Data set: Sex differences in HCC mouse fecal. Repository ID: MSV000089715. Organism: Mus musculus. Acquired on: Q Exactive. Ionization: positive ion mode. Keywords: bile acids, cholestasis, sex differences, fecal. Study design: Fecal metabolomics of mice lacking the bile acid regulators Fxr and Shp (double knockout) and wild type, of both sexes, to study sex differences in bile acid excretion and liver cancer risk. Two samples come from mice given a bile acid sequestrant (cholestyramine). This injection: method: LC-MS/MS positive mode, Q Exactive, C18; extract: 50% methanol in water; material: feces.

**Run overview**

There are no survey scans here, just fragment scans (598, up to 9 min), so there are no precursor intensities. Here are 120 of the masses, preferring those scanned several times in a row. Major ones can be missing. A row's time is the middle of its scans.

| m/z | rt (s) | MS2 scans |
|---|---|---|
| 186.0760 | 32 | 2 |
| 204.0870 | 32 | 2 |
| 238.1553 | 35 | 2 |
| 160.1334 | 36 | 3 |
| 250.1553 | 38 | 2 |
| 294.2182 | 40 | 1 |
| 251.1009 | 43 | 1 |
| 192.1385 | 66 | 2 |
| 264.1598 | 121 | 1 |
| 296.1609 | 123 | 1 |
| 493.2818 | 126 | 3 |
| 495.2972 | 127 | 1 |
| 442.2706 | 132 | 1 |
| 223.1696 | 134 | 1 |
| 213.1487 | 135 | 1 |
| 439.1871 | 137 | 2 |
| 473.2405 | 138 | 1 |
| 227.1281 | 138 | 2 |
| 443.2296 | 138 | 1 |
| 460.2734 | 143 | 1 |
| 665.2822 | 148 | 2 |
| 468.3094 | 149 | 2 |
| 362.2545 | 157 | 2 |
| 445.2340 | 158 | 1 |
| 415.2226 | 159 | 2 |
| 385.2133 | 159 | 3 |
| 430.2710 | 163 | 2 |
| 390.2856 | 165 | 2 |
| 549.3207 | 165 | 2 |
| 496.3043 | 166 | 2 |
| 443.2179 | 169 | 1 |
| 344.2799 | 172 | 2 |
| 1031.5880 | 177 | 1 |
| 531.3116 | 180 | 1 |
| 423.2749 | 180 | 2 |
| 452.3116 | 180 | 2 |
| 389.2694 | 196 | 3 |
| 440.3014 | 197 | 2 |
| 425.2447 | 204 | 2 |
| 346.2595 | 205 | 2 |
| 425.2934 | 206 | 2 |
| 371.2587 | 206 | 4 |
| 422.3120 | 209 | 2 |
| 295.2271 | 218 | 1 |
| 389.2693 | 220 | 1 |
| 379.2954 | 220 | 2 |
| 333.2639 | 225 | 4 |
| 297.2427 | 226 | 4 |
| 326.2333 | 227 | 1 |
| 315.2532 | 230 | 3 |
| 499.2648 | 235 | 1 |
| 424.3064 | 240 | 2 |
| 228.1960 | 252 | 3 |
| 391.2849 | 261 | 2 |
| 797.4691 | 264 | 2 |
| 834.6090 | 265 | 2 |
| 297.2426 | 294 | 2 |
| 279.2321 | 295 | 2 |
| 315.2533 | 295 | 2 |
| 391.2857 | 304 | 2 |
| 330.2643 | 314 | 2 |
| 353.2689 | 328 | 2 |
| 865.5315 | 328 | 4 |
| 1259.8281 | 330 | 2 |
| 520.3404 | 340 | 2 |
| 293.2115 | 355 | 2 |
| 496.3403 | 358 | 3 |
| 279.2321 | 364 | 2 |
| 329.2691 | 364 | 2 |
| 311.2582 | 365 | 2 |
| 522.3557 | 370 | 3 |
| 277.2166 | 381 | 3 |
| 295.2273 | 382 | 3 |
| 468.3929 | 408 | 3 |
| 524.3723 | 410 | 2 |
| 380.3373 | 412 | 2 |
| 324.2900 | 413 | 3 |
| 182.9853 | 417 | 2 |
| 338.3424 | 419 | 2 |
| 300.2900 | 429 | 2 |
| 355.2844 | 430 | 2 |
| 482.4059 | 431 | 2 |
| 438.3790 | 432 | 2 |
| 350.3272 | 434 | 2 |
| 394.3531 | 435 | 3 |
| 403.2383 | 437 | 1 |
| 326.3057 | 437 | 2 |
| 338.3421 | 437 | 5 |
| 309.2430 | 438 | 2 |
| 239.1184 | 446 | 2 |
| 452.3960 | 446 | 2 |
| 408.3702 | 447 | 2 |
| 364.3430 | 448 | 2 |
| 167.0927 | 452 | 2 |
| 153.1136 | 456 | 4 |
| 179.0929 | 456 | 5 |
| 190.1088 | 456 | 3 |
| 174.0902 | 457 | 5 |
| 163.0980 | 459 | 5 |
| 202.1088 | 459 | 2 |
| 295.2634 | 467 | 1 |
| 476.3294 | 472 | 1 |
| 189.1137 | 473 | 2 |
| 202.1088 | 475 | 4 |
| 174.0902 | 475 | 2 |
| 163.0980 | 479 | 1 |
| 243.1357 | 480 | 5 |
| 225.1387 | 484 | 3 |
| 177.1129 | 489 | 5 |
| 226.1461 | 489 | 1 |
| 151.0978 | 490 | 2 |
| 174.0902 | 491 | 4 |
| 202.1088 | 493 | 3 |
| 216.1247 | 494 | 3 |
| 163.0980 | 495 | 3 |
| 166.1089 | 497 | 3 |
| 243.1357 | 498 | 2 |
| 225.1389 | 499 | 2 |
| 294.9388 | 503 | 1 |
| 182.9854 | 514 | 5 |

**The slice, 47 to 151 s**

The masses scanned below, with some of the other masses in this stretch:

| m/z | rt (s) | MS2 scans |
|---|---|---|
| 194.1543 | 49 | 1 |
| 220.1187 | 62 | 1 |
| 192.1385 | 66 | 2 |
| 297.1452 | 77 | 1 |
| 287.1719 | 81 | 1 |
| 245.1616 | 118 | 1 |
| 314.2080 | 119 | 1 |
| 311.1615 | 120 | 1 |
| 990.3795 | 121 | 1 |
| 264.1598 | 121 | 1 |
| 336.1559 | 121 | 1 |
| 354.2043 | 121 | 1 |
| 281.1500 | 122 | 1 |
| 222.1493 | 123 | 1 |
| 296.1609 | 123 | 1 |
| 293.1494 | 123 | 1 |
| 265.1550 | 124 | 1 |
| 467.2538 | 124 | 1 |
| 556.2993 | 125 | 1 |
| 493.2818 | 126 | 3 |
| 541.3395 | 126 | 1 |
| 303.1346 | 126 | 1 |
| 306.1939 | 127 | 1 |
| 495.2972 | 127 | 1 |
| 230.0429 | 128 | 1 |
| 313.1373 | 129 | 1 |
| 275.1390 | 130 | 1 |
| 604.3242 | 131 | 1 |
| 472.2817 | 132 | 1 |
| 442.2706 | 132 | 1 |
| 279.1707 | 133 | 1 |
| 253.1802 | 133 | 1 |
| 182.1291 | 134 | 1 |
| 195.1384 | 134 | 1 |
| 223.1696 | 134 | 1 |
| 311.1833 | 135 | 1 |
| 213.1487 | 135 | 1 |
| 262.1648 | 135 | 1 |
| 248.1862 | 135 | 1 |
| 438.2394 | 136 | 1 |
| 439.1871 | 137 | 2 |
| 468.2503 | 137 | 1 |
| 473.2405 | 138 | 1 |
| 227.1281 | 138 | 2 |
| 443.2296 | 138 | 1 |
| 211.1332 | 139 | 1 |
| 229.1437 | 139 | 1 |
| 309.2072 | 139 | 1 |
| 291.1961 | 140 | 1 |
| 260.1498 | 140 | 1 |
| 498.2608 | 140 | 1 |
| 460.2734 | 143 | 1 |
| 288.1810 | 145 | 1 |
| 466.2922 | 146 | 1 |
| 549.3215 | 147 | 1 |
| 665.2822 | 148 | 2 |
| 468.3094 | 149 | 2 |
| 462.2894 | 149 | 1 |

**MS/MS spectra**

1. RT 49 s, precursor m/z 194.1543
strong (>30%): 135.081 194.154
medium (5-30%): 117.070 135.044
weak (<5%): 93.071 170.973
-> The ion is C12H20NO+. Estimated probability 1.00.
Peaks: 194.154 = C12H20NO+ (precursor) | 135.081 = C9H11O+ | 117.070 = C9H9+

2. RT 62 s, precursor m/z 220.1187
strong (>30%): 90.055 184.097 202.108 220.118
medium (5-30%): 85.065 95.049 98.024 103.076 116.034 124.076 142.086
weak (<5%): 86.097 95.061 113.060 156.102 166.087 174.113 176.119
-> Putatively pantothenic acid (C9H17NO5, [M+H]+): CC(C)(CO)C(O)C(=O)NCCC(=O)O.
Peaks: 220.118 = C9H18NO5+ (precursor) | 202.108 = C9H16NO4+ | 184.097 = C9H14NO3+ | 174.113 = C8H16NO3+ | 166.087 = C9H12NO2+ | 156.102 = C8H14NO2+ | 142.086 = C7H12NO2+ | 124.076 = C7H10NO+ | 116.034 = C4H6NO3+ (piece *C(=O)NCCC(=O)O) | 113.060 = C6H9O2+ | 103.076 = C5H11O2+ (piece *C(O)C(C)(C)CO) | 98.024 = C4H4NO2+ | 95.049 = C6H7O+ | 90.055 = C3H8NO2+ | 86.097 = C5H12N+ | 85.065 = C5H9O+

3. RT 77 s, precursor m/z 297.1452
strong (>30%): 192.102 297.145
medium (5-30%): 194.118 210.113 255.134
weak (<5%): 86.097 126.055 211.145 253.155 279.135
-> Likely formula C14H20N2O5 ([M+H]+, ion C14H21N2O5+). Estimated probability 0.86.
Possible structures for C14H20N2O5 [M+H]+ (probability): CC(=O)NC(CCCCn1cc(O)c(=O)cc1C)C(=O)O (in silico) 10% | CC(=O)NC(CCCCn1ccc(=O)c(O)c1C)C(=O)O (in silico) 5% | CC(=O)NC(CCCCNCC(=O)c1ccco1)C(=O)O (in silico) 3% | something else 82%
Peaks: 297.145 = C14H21N2O5+ (precursor) | 279.135 = C14H19N2O4+ | 255.134 = C12H19N2O4+ | 210.113 = C11H16NO3+ | 194.118 = C11H16NO2+ | 192.102 = C11H14NO2+ | 126.055 = C6H8NO2+

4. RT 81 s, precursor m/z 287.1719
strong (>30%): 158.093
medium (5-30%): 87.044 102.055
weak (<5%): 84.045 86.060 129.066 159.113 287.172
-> Tentative formulas, best first: C12H23N4O4+, score 0.80. If right, neutral C12H22N4O4, [M+H]+. Assuming C12H23N4O4+: fragments: 158.093 C6H12N3O2+, 129.066 C5H9N2O2+, 102.055 C4H8NO2+, 87.044 C4H7O2+, 86.060 C4H8NO+.

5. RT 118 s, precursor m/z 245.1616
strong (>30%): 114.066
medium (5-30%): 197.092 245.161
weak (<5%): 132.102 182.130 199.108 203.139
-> Likely formula C10H20N4O3 ([M+H]+, ion C10H21N4O3+). Estimated probability 0.96.
Possible structures for C10H20N4O3 [M+H]+ (probability): CCC(C)C(NC(=O)CN(C)C(=N)N)C(=O)O 11% | CC(C)CC(NC(=O)CN(C)C(=N)N)C(=O)O 10% | something else 79%
Peaks: 245.161 = C10H21N4O3+ (precursor) | 132.102 = C6H14NO2+ | 114.066 = C4H8N3O+

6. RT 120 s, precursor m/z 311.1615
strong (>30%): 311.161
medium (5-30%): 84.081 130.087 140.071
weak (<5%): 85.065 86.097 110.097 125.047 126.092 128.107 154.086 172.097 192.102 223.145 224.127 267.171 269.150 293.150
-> Likely formula C15H22N2O5 ([M+H]+, ion C15H23N2O5+). Estimated probability 0.97.
Possible structures for C15H22N2O5 [M+H]+ (probability): COc1cn(CCCCC(NC(C)=O)C(=O)O)c(C)cc1=O (in silico) 7% | CCc1c(O)c(=O)ccn1CCCCC(NC(C)=O)C(=O)O (in silico) 3% | something else 90%
Peaks: 311.161 = C15H23N2O5+ (precursor) | 293.150 = C15H21N2O4+ | 269.150 = C13H21N2O4+ | 267.171 = C14H23N2O3+ | 223.145 = C12H19N2O2+ | 192.102 = C11H14NO2+ | 172.097 = C8H14NO3+ | 154.086 = C8H12NO2+ | 140.071 = C7H10NO2+ | 130.087 = C6H12NO2+ | 128.107 = C7H14NO+ | 126.092 = C7H12NO+ | 110.097 = C7H12N+ | 86.097 = C5H12N+ | 85.065 = C5H9O+ | 84.081 = C5H10N+

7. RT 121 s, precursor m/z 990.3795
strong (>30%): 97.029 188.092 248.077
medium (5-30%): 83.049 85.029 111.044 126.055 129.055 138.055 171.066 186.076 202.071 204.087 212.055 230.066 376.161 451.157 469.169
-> Low-mass fragments fit 171.066 C8H11O4+, 138.055 C7H8NO2+, 129.055 C6H9O3+, 126.055 C6H8NO2+, 111.044 C6H7O2+, 97.029 C5H5O2+, 85.029 C4H5O2+, 83.049 C5H7O+.

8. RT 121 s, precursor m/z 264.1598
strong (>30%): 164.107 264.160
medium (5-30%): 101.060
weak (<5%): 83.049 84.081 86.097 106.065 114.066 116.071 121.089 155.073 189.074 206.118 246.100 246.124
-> The ion is C15H22NO3+. Estimated probability 1.00.
Peaks: 264.160 = C15H22NO3+ (precursor) | 164.107 = C10H14NO+ | 101.060 = C5H9O2+ | 86.097 = C5H12N+ | 84.081 = C5H10N+ | 83.049 = C5H7O+

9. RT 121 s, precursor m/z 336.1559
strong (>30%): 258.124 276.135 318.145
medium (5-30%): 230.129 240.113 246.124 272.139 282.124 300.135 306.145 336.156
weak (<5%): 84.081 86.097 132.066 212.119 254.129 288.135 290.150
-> Likely formula C16H21N3O5 ([M+H]+, ion C16H22N3O5+). Estimated probability 0.94.
Peaks: 336.156 = C16H22N3O5+ (precursor) | 318.145 = C16H20N3O4+ | 306.145 = C15H20N3O4+ | 300.135 = C16H18N3O3+ | 282.124 = C16H16N3O2+ | 276.135 = C14H18N3O3+ | 272.139 = C15H18N3O2+ | 258.124 = C14H16N3O2+ | 246.124 = C13H16N3O2+ | 240.113 = C14H14N3O+ | 230.129 = C13H16N3O+

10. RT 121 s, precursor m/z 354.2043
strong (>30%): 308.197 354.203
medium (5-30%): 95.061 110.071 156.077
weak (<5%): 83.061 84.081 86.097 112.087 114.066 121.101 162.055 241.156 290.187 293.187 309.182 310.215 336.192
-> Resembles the [M+H]+ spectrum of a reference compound (CCCCCCCCC(=O)NC(Cc1c[nH]cn1)C(=O)O, m/z 296.1969); the precursor differs by +C2H2O2. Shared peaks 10, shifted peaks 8. So [M+H]+ of C17H27N3O5. The link is tentative.
Peaks: 354.203 = C17H28N3O5+ (precursor) | 309.182 = C16H25N2O4+ | 308.197 = C16H26N3O3+ | 293.187 = C16H25N2O3+ | 290.187 = C16H24N3O2+ | 156.077 = C6H10N3O2+ | 112.087 = C5H10N3+ | 110.071 = C5H8N3+ | 95.061 = C5H7N2+ | 86.097 = C5H12N+ | 84.081 = C5H10N+ | 83.061 = C4H7N2+

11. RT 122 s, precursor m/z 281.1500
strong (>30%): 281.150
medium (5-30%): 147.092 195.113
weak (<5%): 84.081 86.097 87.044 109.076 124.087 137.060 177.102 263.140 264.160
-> Ion formula probably C14H21N2O4+. Another ion of the same compound would help confirm this. Estimated probability 0.63.
Peaks: 281.150 = C14H21N2O4+ (precursor) | 195.113 = C10H15N2O2+ | 177.102 = C10H13N2O+ | 147.092 = C9H11N2+ | 137.060 = C8H9O2+ | 109.076 = C6H9N2+ | 87.044 = C4H7O2+ | 86.097 = C5H12N+ | 84.081 = C5H10N+

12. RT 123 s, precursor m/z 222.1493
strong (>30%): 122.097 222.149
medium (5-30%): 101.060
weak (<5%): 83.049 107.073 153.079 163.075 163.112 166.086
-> The ion is C13H20NO2+. Estimated probability 1.00.
Peaks: 222.149 = C13H20NO2+ (precursor) | 163.075 = C10H11O2+ | 122.097 = C8H12N+ | 101.060 = C5H9O2+

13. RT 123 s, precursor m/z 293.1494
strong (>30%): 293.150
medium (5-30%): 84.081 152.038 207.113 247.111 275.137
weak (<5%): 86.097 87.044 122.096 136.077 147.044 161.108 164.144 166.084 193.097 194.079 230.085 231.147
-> Precursor loses C5H8O4 to 161.108. Low-mass fragments fit 164.144 C11H18N+, 161.108 C10H13N2+, 122.096 C8H12N+, 87.044 C4H7O2+, 86.097 C5H12N+, 84.081 C5H10N+. Commonly read as 86.097 (leucine or isoleucine immonium), 84.081 (lysine or pipecolate immonium), though other structures fit.

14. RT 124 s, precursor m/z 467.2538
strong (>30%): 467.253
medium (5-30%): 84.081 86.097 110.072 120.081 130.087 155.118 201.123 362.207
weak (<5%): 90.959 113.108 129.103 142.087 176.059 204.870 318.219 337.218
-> Low-mass fragments fit 155.118 C8H15N2O+, 142.087 C7H12NO2+, 130.087 C6H12NO2+, 129.103 C6H13N2O+, 120.081 C8H10N+, 113.108 C6H13N2+, 110.072 C5H8N3+, 86.097 C5H12N+, 84.081 C5H10N+. Commonly read as 120.081 (phenylalanine immonium), 110.072 (histidine immonium), 86.097 (leucine or isoleucine immonium), though other structures fit.

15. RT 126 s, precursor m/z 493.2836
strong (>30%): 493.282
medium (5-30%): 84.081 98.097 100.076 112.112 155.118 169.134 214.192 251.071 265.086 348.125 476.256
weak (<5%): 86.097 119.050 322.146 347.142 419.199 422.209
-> Likely formula C28H36N4O4 ([M+H]+, ion C28H37N4O4+). Estimated probability 0.97.
Possible structures for C28H36N4O4 [M+H]+ (probability): O=C1C2c3cc(ccc3OC2c2ccc(O)cc2)C2CC(O)=NCCCN1CCCCNCCCN2 28% | O=C1CC2NCCCNCCCCN(CCCN1)C(=O)C=Cc1ccc(O)c(c1)Oc1ccc2cc1 17% | O=C1CC2NCCCCNCCCN(CCCN1)C(=O)C1c3cc2ccc3OC1c1ccc(O)cc1 5% | O=C1CC2NCCCNCCCCN(CCCN1)C(=O)C1c3c(cccc32)OC1c1ccc(O)cc1 4% | something else 46%
Peaks: 493.282 = C28H37N4O4+ (precursor) | 476.256 = C28H34N3O4+ | 422.209 = C24H28N3O4+ | 348.125 = C21H18NO4+ | 265.086 = C17H13O3+ | 251.071 = C16H11O3+ | 214.192 = C11H24N3O+ | 169.134 = C9H17N2O+ | 155.118 = C8H15N2O+ | 119.050 = C8H7O+ | 112.112 = C7H14N+ | 100.076 = C5H10NO+ | 98.097 = C6H12N+ | 86.097 = C5H12N+ | 84.081 = C5H10N+

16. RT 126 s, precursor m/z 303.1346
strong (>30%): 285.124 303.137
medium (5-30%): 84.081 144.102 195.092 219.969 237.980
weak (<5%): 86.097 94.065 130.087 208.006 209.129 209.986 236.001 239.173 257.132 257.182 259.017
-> Precursor loses H2O to 285.124. Low-mass fragments fit 144.102 C7H14NO2+, 130.087 C6H12NO2+, 94.065 C6H8N+, 86.097 C5H12N+, 84.081 C5H10N+. Commonly read as 84.081 (lysine or pipecolate immonium), though other structures fit.

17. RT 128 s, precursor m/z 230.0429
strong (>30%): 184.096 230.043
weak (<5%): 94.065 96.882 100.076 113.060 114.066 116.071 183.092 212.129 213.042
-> Low-mass fragments fit 116.071 C5H10NO2+, 114.066 C4H8N3O+.

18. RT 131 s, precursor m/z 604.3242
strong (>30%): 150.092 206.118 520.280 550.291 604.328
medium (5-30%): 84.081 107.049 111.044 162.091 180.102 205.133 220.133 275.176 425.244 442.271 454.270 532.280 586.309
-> Ion formula probably C31H46N3O9+. Estimated probability 0.59.
Possible structures for C31H45N3O9 [M+H]+ (probability): O=C(CCc1ccc(O)cc1)NCCCN(CCCCNCC(=O)C(O)C(O)C(O)CO)C(=O)CCc1ccc(O)cc1 (in silico) 14% | something else 86%
Peaks: 604.328 = C31H46N3O9+ (precursor) | 550.291 = C31H40N3O6+ | 532.280 = C31H38N3O5+ | 520.280 = C30H38N3O5+ | 454.270 = C26H36N3O4+ | 442.271 = C25H36N3O4+ | 425.244 = C25H33N2O4+ | 275.176 = C16H23N2O2+ | 220.133 = C13H18NO2+ | 206.118 = C12H16NO2+ | 205.133 = C12H17N2O+ | 180.102 = C10H14NO2+ | 162.091 = C10H12NO+ | 150.092 = C9H12NO+ | 111.044 = C6H7O2+ | 107.049 = C7H7O+ | 84.081 = C5H10N+

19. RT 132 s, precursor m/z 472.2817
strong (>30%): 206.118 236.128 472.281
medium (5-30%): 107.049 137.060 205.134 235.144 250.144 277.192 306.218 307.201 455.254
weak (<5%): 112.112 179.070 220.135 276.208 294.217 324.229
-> Ion formula probably C26H38N3O5+. Estimated probability 0.64.
Possible structures for C26H37N3O5 [M+H]+ (probability): COc1cc(CCC(=O)NCCCN(CCCCN)C(=O)CCc2ccc(O)cc2)ccc1O (in silico) 7% | COc1cc(CCC(=O)NCCCCNCCCNC(=O)CCc2ccc(O)cc2)ccc1O (in silico) 3% | something else 90%
Peaks: 472.281 = C26H38N3O5+ (precursor) | 455.254 = C26H35N2O5+ | 324.229 = C17H30N3O3+ | 307.201 = C17H27N2O3+ | 306.218 = C17H28N3O2+ | 277.192 = C16H25N2O2+ | 276.208 = C16H26N3O+ | 250.144 = C14H20NO3+ | 236.128 = C13H18NO3+ | 235.144 = C13H19N2O2+ | 206.118 = C12H16NO2+ | 205.134 = C12H17N2O+ | 179.070 = C10H11O3+ | 137.060 = C8H9O2+ | 112.112 = C7H14N+ | 107.049 = C7H7O+

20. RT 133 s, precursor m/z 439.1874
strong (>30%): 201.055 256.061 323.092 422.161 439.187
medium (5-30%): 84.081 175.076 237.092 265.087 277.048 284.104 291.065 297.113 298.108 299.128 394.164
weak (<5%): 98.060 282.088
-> Likely formula C24H26N2O6 ([M+H]+, ion C24H27N2O6+). Estimated probability 0.79.
Peaks: 439.187 = C24H27N2O6+ (precursor) | 422.161 = C24H24NO6+ | 394.164 = C23H24NO5+ | 323.092 = C19H15O5+ | 299.128 = C18H19O4+ | 298.108 = C17H16NO4+ | 297.113 = C18H17O4+ | 291.065 = C18H11O4+ | 265.087 = C17H13O3+ | 256.061 = C14H10NO4+ | 237.092 = C16H13O2+ | 201.055 = C12H9O3+ | 175.076 = C11H11O2+ | 98.060 = C5H8NO+ | 84.081 = C5H10N+

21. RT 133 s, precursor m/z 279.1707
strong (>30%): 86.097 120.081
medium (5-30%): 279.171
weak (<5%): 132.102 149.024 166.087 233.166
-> [M+H]+ of C15H22N2O3; a weak lead is H-Phe-Leu-OH, CC(C)CC(NC(=O)C(N)Cc1ccccc1)C(=O)O or something close to it. Estimated probability 0.55. Likely class: Carboxylic acids and derivatives.
Peaks: 279.171 = C15H23N2O3+ (precursor) | 120.081 = C8H10N+ | 86.097 = C5H12N+

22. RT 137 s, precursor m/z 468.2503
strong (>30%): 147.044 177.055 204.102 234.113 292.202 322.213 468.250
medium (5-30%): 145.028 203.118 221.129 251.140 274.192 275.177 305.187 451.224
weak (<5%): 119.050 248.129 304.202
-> [M+H]+ of C26H33N3O5; a weak lead is COc1cc(C=CC(=O)NCCCCN(CCCN)C(=O)C=Cc2ccc(O)cc2)ccc1O or something close to it. Estimated probability 0.53. Likely class: Cinnamic acids and derivatives.
Possible structures for C26H33N3O5 [M+H]+ (probability): COc1cc(C=CC(=O)NCCCCN(CCCN)C(=O)C=Cc2ccc(O)cc2)ccc1O 12% | COc1cc(C=CC(=O)NCCCCNCCCNC(=O)C=Cc2ccc(O)cc2)ccc1O 11% | COc1cc(C=CC(=O)N(CCCCN)CCCNC(=O)C=Cc2ccc(O)cc2)ccc1O 10% | COc1cc(C=CC(=O)NCCCNCCCCNC(=O)C=Cc2ccc(O)cc2)ccc1O 5% | something else 62%
Peaks: 468.250 = C26H34N3O5+ (precursor) | 451.224 = C26H31N2O5+ | 322.213 = C17H28N3O3+ | 305.187 = C17H25N2O3+ | 304.202 = C17H26N3O2+ | 292.202 = C16H26N3O2+ | 275.177 = C16H23N2O2+ | 274.192 = C16H24N3O+ | 251.140 = C13H19N2O3+ | 248.129 = C14H18NO3+ | 234.113 = C13H16NO3+ | 221.129 = C12H17N2O2+ | 204.102 = C12H14NO2+ | 203.118 = C12H15N2O+ | 177.055 = C10H9O3+ | 147.044 = C9H7O2+ | 145.028 = C9H5O2+ | 119.050 = C8H7O+

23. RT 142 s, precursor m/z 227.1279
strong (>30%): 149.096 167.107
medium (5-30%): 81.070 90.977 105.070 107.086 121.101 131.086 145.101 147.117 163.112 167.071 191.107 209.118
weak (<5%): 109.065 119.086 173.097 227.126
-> The ion is C12H19O4+. Estimated probability 1.00.
Peaks: 227.126 = C12H19O4+ (precursor) | 209.118 = C12H17O3+ | 191.107 = C12H15O2+ | 167.107 = C10H15O2+ | 167.071 = C9H11O3+ | 163.112 = C11H15O+ | 149.096 = C10H13O+ | 147.117 = C11H15+ | 145.101 = C11H13+ | 131.086 = C10H11+ | 121.101 = C9H13+ | 107.086 = C8H11+ | 105.070 = C8H9+ | 81.070 = C6H9+

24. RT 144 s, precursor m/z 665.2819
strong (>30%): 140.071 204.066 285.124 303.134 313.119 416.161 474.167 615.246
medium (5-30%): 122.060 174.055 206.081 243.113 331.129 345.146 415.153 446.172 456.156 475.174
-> Likely formula C34H40N4O10 ([M+H]+, ion C34H41N4O10+). Estimated probability 0.96.
Peaks: 615.246 = C33H35N4O8+ | 475.174 = C26H25N3O6+• | 474.167 = C26H24N3O6+ | 456.156 = C26H22N3O5+ | 446.172 = C25H24N3O5+ | 416.161 = C24H22N3O4+ | 345.146 = C18H21N2O5+ | 331.129 = C17H19N2O5+ | 313.119 = C17H17N2O4+ | 303.134 = C16H19N2O4+ | 285.124 = C16H17N2O3+ | 243.113 = C14H15N2O2+ | 206.081 = C11H12NO3+ | 204.066 = C11H10NO3+ | 174.055 = C10H8NO2+ | 140.071 = C7H10NO2+ | 122.060 = C7H8NO+

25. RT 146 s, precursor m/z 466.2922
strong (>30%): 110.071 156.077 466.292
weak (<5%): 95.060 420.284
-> Ion formula probably C24H40N3O6+. Estimated probability 0.64. Likely class: Carboxylic acids and derivatives.
Peaks: 466.292 = C24H40N3O6+ (precursor) | 156.077 = C6H10N3O2+ | 110.071 = C5H8N3+

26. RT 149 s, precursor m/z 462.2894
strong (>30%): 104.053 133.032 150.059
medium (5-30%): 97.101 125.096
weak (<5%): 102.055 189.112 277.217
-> Ion formula probably C23H44NO6S+. Estimated probability 0.72.
Peaks: 189.112 = C9H17O4+ | 150.059 = C5H12NO2S+ | 133.032 = C5H9O2S+ | 125.096 = C8H13O+ | 104.053 = C4H10NS+ | 102.055 = C4H8NO2+ | 97.101 = C7H13+

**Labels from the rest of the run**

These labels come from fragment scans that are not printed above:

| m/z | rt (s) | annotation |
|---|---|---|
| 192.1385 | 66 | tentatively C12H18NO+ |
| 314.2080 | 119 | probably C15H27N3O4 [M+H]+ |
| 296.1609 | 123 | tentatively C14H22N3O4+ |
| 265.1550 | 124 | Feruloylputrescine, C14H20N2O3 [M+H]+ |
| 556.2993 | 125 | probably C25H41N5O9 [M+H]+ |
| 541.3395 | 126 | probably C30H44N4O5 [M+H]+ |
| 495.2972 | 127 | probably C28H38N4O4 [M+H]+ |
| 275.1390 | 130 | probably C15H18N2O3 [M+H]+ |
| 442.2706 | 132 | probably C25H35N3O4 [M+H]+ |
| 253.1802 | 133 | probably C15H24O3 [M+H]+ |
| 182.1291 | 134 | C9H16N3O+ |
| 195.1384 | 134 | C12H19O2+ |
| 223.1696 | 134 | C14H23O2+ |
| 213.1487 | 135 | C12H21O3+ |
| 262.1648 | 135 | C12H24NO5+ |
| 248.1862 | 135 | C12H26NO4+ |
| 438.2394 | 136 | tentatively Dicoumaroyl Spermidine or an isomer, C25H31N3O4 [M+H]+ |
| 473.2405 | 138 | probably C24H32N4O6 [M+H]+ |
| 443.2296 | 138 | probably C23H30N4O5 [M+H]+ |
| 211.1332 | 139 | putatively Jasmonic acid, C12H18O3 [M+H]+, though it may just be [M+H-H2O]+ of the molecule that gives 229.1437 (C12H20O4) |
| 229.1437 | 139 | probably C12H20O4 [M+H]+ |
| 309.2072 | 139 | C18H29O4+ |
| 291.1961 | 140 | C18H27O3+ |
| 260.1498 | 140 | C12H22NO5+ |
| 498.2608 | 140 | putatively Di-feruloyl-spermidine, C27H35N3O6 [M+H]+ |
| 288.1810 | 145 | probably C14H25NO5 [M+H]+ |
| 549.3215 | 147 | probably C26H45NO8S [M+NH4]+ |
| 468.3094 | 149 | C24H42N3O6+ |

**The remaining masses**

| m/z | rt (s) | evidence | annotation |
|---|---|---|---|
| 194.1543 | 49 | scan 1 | C12H20NO+ |
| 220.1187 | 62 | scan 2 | putatively pantothenic acid, C9H17NO5 [M+H]+ |
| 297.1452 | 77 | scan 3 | probably C14H20N2O5 [M+H]+ |
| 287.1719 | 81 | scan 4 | unlabelled |
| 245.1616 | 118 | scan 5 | probably C10H20N4O3 [M+H]+ |
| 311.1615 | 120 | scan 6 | probably C15H22N2O5 [M+H]+ |
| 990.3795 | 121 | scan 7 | unlabelled |
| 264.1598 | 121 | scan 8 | C15H22NO3+ |
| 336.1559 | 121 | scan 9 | probably C16H21N3O5 [M+H]+ |
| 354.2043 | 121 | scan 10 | probably C17H27N3O5 [M+H]+ |
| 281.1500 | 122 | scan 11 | tentatively C14H21N2O4+ |
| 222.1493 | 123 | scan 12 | C13H20NO2+ |
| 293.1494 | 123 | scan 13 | unlabelled |
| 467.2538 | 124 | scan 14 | unlabelled |
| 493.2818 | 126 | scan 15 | probably C28H36N4O4 [M+H]+ |
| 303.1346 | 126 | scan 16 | unlabelled |
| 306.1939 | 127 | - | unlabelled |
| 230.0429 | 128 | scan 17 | unlabelled |
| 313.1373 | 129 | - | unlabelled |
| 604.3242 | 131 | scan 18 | tentatively C31H46N3O9+ |
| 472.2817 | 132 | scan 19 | tentatively C26H38N3O5+ |
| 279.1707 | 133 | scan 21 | tentatively H-Phe-Leu-OH or an isomer, C15H22N2O3 [M+H]+ |
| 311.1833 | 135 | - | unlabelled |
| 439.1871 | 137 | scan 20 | probably C24H26N2O6 [M+H]+ |
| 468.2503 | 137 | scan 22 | tentatively COc1cc(C=CC(=O)NCCCCN(CCCN)C(=O)C=Cc2ccc(O)cc2)ccc1O or an isomer, C26H33N3O5 [M+H]+ |
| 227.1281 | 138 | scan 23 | C12H19O4+ |
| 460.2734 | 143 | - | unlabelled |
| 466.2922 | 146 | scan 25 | tentatively C24H40N3O6+ |
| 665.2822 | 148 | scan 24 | probably C34H40N4O10 [M+H]+ |
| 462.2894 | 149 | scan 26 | tentatively C23H44NO6S+ |